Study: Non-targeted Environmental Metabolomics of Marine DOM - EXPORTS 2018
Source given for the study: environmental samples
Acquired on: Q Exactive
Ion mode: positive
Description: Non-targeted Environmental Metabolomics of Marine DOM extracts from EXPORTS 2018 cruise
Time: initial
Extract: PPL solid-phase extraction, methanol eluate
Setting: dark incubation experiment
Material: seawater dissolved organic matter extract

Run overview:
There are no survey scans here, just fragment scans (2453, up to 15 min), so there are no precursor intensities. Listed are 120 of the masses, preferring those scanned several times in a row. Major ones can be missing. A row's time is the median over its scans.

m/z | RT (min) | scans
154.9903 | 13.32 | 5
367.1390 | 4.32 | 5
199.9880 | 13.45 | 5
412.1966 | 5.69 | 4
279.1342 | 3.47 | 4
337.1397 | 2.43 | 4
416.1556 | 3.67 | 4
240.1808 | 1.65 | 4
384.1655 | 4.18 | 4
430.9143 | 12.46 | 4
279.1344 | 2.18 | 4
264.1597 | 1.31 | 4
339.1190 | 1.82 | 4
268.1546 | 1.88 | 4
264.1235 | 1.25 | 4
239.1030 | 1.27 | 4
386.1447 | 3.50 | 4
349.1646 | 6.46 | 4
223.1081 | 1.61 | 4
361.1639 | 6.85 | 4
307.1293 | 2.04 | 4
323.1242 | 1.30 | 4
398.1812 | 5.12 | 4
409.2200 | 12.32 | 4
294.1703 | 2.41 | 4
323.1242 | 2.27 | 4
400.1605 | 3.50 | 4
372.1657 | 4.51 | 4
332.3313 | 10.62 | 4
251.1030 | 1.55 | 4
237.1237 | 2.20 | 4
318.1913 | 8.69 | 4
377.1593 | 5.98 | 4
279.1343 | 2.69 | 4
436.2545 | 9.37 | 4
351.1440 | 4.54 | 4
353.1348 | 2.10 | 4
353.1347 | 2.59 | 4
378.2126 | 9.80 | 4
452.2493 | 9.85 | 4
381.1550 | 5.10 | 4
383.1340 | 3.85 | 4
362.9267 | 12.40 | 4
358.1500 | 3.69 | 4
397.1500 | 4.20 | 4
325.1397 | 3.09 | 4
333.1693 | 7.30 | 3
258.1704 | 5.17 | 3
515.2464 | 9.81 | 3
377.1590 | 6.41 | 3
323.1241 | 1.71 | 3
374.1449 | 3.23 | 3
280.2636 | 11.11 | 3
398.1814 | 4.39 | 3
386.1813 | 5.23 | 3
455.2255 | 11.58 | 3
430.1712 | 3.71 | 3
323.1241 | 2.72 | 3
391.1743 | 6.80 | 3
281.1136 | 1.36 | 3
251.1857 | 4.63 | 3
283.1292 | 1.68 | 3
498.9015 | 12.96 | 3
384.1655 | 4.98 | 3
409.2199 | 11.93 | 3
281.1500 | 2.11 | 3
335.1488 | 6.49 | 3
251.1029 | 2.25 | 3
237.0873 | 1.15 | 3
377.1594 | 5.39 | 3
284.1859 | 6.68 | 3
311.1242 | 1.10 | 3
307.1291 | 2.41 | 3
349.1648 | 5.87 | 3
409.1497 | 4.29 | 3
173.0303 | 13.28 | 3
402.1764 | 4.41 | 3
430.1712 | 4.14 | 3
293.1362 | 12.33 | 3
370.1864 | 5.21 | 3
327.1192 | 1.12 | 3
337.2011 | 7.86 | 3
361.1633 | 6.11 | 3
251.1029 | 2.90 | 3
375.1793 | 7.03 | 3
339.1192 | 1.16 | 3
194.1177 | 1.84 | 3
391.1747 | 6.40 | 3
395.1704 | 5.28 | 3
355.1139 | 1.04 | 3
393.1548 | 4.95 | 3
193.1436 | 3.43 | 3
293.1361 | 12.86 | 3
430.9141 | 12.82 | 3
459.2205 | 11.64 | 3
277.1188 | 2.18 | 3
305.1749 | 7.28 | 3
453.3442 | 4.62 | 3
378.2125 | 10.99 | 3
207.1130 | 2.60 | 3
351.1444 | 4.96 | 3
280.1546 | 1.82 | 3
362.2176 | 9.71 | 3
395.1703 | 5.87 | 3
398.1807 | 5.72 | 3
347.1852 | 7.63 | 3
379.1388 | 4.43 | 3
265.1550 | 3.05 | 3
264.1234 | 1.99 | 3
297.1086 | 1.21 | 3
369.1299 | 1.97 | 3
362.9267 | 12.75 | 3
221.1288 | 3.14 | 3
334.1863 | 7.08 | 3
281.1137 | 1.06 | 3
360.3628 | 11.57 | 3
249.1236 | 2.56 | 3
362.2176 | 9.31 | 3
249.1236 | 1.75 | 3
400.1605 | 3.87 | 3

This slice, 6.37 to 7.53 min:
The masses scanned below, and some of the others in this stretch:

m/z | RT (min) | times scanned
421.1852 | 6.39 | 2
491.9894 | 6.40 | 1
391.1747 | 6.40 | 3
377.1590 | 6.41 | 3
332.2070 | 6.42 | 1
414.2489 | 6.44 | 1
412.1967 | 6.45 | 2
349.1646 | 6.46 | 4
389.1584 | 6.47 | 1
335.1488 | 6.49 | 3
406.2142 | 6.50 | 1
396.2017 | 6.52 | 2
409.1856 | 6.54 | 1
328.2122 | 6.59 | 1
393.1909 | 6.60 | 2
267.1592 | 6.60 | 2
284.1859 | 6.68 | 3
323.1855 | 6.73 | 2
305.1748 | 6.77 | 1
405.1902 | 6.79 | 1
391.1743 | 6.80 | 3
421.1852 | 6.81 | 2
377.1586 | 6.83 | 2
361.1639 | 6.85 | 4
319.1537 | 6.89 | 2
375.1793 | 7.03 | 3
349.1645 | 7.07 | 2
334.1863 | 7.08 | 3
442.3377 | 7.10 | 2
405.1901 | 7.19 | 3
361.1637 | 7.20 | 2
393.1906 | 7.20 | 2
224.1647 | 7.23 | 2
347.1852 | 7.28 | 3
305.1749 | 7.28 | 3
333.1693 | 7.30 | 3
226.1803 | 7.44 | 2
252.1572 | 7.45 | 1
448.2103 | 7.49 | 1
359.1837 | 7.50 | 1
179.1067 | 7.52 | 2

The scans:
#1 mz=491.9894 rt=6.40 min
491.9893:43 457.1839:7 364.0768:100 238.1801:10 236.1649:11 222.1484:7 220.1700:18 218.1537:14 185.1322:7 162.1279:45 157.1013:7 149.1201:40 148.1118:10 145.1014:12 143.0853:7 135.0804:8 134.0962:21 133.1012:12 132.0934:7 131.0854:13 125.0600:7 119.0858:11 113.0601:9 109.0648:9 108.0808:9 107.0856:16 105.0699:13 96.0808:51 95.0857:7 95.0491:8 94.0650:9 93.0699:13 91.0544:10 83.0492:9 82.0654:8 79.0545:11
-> Fragments with one fitting formula: 162.1279 C11H16N+, 134.0962 C9H12N+, 107.0856 C8H11+, 105.0699 C8H9+, 96.0808 C6H10N+.

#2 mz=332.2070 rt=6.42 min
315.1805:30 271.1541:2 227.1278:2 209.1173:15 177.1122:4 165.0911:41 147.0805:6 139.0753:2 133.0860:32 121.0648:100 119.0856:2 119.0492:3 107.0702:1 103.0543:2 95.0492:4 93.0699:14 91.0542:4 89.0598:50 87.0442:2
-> Neutral losses: NH3 to 315.1805. Assigned ions: 165.0911 C10H13O2+, 121.0648 C8H9O+, 89.0598 C4H9O2+. [M+NH4]+ of C16H26O6, probably 2-[2-[2-[2-(2-phenoxyethoxy)ethoxy]ethoxy]ethoxy]ethanol, OCCOCCOCCOCCOCCOc1ccccc1. Confidence 0.76. Class: Phenol ethers.
Structure candidates for C16H26O6 [M+NH4]+, most likely first: 2-[2-[2-[2-(2-phenoxyethoxy)ethoxy]ethoxy]ethoxy]ethanol, OCCOCCOCCOCCOCCOc1ccccc1: 0.76 | something else: 0.24

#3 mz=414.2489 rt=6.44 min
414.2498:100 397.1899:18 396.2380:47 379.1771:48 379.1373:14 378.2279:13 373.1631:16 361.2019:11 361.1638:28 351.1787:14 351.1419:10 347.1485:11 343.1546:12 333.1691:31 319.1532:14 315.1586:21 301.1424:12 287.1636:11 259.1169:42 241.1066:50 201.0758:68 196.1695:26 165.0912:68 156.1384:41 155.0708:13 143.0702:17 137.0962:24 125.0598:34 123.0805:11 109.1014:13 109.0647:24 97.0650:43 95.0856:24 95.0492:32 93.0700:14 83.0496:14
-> Neutral losses: H2O to 396.2380, 2 H2O to 378.2279. Assigned product ions: 396.2380 C21H34NO6+, 241.1066 C12H17O5+, 201.0758 C9H13O5+, 165.0912 C10H13O2+, 156.1384 C9H18NO+, 97.0650 C6H9O+. Tentative composition C21H36NO7+. Confidence 0.72.

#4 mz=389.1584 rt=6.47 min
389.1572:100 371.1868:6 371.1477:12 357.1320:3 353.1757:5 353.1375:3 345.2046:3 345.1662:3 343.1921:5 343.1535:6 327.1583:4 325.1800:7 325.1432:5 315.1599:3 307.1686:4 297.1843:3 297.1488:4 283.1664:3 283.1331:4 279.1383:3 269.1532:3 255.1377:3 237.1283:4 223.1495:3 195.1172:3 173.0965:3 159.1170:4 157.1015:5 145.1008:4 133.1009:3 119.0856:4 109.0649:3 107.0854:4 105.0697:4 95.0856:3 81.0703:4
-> Neutral losses: H2O to 371.1477, CH4O to 357.1320, CH2O2 to 343.1535, CH2O2 + H2O to 325.1432. Peaks explained: 371.1477 C19H24NaO6+, 297.1488 C19H21O3+, 157.1015 C12H13+, 105.0697 C8H9+. Tentative composition C19H26NaO7+. Confidence 0.74.

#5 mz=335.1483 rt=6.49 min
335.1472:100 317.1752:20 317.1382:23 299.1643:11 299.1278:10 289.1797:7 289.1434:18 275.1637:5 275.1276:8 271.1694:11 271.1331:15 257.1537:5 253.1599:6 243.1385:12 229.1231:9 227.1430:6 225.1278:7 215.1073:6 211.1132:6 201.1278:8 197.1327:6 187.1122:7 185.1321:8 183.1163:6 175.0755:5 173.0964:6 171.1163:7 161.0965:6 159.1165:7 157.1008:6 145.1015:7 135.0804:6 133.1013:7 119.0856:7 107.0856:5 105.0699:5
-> Neutral losses: H2O to 317.1382, 2 H2O to 299.1278, CH2O2 to 289.1434, CH2O2 + H2O to 271.1331. Fragments with one fitting formula: 159.1165 C12H15+, 145.1015 C11H13+, 135.0804 C9H11O+, 133.1013 C10H13+, 119.0856 C9H11+.

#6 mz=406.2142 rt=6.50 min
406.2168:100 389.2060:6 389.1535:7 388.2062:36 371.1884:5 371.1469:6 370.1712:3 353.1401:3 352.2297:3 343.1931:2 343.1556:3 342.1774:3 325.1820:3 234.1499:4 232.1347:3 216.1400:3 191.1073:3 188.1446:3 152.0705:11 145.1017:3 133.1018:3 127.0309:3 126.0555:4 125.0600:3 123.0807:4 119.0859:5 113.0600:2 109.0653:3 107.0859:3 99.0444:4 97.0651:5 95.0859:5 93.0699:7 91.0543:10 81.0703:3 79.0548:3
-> Fragments with one fitting formula: 152.0705 C8H10NO2+, 119.0859 C9H11+, 97.0651 C6H9O+, 93.0699 C7H9+, 91.0543 C7H7+. Commonly read as 91.0543 (benzyl or tropylium), though other structures fit.

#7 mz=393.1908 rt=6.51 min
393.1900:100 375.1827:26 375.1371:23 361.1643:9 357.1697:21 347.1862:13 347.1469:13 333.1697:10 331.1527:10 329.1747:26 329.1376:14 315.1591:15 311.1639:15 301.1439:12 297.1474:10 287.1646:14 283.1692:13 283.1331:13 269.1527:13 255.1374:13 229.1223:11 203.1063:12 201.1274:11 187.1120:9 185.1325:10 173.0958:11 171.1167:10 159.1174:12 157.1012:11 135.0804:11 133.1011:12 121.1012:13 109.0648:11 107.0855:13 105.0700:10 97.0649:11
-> Neutral losses: 2 H2O to 357.1697, CH2O2 to 347.1862, C2H4O2 to 333.1697, CH2O2 + H2O to 329.1747. Fragment formulas: 357.1697 C21H25O5+, 329.1747 C20H25O4+, 311.1639 C20H23O3+. Ion C21H29O7+, likely [M+H]+ of C21H28O7; structure open. Confidence 0.87. Class: Prenol lipids.

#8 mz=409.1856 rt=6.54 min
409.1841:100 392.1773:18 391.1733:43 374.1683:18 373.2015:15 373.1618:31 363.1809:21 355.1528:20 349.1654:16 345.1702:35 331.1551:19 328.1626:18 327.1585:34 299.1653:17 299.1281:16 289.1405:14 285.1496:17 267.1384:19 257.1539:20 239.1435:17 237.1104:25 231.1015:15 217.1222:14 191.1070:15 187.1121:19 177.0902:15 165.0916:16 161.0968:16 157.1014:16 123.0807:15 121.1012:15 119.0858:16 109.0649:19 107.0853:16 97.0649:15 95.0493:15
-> Neutral losses: CH2O2 to 363.1809, C2H4O2 to 349.1654, CH2O2 + H2O to 345.1702. Assigned ions: 363.1809 C20H27O6+, 345.1702 C20H25O5+, 327.1585 C20H23O4+. Tentative composition C21H29O8+. Confidence 0.84. Class: Prenol lipids.

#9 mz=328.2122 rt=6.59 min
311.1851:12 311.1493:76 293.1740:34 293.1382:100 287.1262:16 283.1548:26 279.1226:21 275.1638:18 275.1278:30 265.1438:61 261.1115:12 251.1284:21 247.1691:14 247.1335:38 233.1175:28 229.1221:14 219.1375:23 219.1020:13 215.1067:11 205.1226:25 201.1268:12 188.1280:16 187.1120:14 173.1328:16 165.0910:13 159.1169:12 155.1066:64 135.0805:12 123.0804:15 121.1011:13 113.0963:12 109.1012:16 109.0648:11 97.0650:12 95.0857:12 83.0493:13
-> Neutral losses: NH3 to 311.1851, H2O + NH3 to 293.1740, C2H7N to 283.1548. Fragments with one fitting formula: 155.1066 C9H15O2+, 121.1011 C9H13+, 109.1012 C8H13+, 95.0857 C7H11+, 83.0493 C5H7O+.

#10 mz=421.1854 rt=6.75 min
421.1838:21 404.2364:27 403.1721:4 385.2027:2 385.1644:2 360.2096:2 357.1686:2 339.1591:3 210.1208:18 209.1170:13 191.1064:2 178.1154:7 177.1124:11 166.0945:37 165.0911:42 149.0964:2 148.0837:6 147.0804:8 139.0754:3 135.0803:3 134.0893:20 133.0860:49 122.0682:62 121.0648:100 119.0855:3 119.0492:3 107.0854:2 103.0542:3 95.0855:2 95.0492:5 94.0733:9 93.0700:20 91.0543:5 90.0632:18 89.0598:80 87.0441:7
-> Ion C22H29O8+, likely [M+H]+ of C22H28O8; structure open. This scan alone may not settle the call. Confidence 0.81.

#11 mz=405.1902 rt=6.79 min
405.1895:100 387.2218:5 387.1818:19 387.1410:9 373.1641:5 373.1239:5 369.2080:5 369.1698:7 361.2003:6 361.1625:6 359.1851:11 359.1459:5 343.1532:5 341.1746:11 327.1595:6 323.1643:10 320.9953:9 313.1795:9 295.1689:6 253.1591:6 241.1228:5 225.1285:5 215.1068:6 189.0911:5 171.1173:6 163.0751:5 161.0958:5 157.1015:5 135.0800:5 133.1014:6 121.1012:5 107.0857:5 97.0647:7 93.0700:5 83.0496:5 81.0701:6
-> Neutral losses: 2 H2O to 369.1698, CO2 to 361.2003, CH2O2 to 359.1851, CH2O2 + H2O to 341.1746. Peaks explained: 387.1818 C22H27O6+, 359.1851 C21H27O5+, 341.1746 C21H25O4+. Tentative composition C22H29O7+. Confidence 0.57.

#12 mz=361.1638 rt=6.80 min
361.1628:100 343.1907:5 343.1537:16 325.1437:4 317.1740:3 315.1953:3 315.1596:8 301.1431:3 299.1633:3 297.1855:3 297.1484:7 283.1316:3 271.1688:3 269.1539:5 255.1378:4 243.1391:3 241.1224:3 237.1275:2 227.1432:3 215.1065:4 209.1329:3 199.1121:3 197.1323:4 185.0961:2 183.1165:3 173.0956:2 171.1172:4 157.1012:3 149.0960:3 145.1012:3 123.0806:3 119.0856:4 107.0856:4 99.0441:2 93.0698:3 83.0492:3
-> Neutral losses: H2O to 343.1537, 2 H2O to 325.1437, CH2O2 + H2O to 297.1484, C6H10O4 to 215.1065. Candidate ion formulas, none certain: C20H25O6+ 0.89. Assuming C20H25O6+: fragments: 343.1537 C20H23O5+, 315.1596 C19H23O4+, 297.1484 C19H21O3+.

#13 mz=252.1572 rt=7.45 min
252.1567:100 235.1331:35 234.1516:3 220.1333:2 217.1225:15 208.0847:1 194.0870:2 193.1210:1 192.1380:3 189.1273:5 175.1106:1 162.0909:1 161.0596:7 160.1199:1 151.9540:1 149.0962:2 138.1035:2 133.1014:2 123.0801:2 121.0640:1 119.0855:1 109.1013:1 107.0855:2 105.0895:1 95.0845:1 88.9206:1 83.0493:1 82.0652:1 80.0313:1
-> The ion is C12H23NNaO3+. This ion alone may not settle the call.

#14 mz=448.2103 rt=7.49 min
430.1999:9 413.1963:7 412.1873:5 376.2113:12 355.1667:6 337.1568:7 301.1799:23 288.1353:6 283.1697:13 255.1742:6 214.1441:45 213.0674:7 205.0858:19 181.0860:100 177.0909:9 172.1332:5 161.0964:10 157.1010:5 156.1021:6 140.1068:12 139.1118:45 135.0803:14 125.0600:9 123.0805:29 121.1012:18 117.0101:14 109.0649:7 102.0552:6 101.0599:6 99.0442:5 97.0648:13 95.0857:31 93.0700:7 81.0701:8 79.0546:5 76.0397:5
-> Candidate ion formulas, none certain: C20H35NO8P+ 0.76. If right, neutral C20H34NO8P, [M+H]+. Assuming C20H35NO8P+: assigned ions: 181.0860 C10H13O3+, 139.1118 C9H15O+.

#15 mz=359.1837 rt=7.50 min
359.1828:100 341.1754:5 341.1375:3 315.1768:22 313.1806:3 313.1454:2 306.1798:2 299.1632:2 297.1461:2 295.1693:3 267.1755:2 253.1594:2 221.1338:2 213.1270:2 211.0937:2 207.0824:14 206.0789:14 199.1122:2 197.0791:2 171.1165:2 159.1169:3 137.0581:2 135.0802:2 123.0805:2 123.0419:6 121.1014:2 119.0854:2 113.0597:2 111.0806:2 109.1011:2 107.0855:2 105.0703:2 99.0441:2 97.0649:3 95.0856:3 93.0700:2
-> Tentative composition C19H28NaO5+. This spectrum alone may not be enough to confirm it.

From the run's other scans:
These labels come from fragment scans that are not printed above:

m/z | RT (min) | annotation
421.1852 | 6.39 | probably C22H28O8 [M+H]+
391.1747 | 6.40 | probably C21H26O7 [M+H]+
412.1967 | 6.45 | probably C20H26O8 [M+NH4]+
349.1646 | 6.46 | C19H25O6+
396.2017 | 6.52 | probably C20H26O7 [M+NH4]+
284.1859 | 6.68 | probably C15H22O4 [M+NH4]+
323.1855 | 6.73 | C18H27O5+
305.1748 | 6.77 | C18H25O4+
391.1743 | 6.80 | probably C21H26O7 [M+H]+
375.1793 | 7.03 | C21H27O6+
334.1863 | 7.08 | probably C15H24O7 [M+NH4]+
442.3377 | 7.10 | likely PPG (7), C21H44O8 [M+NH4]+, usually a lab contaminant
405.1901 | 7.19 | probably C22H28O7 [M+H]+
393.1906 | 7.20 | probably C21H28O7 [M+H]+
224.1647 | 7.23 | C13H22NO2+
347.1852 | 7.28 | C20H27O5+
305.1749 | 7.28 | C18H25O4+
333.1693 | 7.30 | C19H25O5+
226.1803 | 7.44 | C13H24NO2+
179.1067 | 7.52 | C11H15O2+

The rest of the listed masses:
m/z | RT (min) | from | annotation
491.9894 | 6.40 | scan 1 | unknown
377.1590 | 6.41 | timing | probably [M+H-H2O]+ of the molecule that gives 412.1967 (C20H26O8)
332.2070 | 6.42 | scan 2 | likely 2-[2-[2-[2-(2-phenoxyethoxy)ethoxy]ethoxy]ethoxy]ethanol, C16H26O6 [M+NH4]+, usually a lab contaminant
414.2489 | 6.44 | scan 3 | tentatively C21H36NO7+
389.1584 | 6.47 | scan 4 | tentatively C19H26NaO7+
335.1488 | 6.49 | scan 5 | unknown
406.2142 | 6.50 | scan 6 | unknown
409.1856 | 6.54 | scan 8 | tentatively C21H29O8+
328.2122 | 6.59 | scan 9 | unknown
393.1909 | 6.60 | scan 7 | probably C21H28O7 [M+H]+
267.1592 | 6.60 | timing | probably [M+H]+ of the molecule that gives 284.1859 (C15H22O4)
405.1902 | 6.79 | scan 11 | tentatively C22H29O7+
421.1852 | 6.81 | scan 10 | probably C22H28O8 [M+H]+
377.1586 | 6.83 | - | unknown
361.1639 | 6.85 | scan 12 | unknown
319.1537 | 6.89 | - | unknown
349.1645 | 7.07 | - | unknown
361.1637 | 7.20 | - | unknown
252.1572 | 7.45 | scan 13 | probably C12H23NNaO3+
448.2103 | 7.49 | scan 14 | unknown
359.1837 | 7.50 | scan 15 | tentatively C19H28NaO5+

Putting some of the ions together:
- At 6.45 min, 2 masses probably come from one molecule, C20H26O8: 412.1967 [M+NH4]+ and 377.1590 [M+H-H2O]+.
- At 6.68 min, 2 masses probably come from one molecule, C15H22O4: 284.1859 [M+NH4]+ and 267.1592 [M+H]+.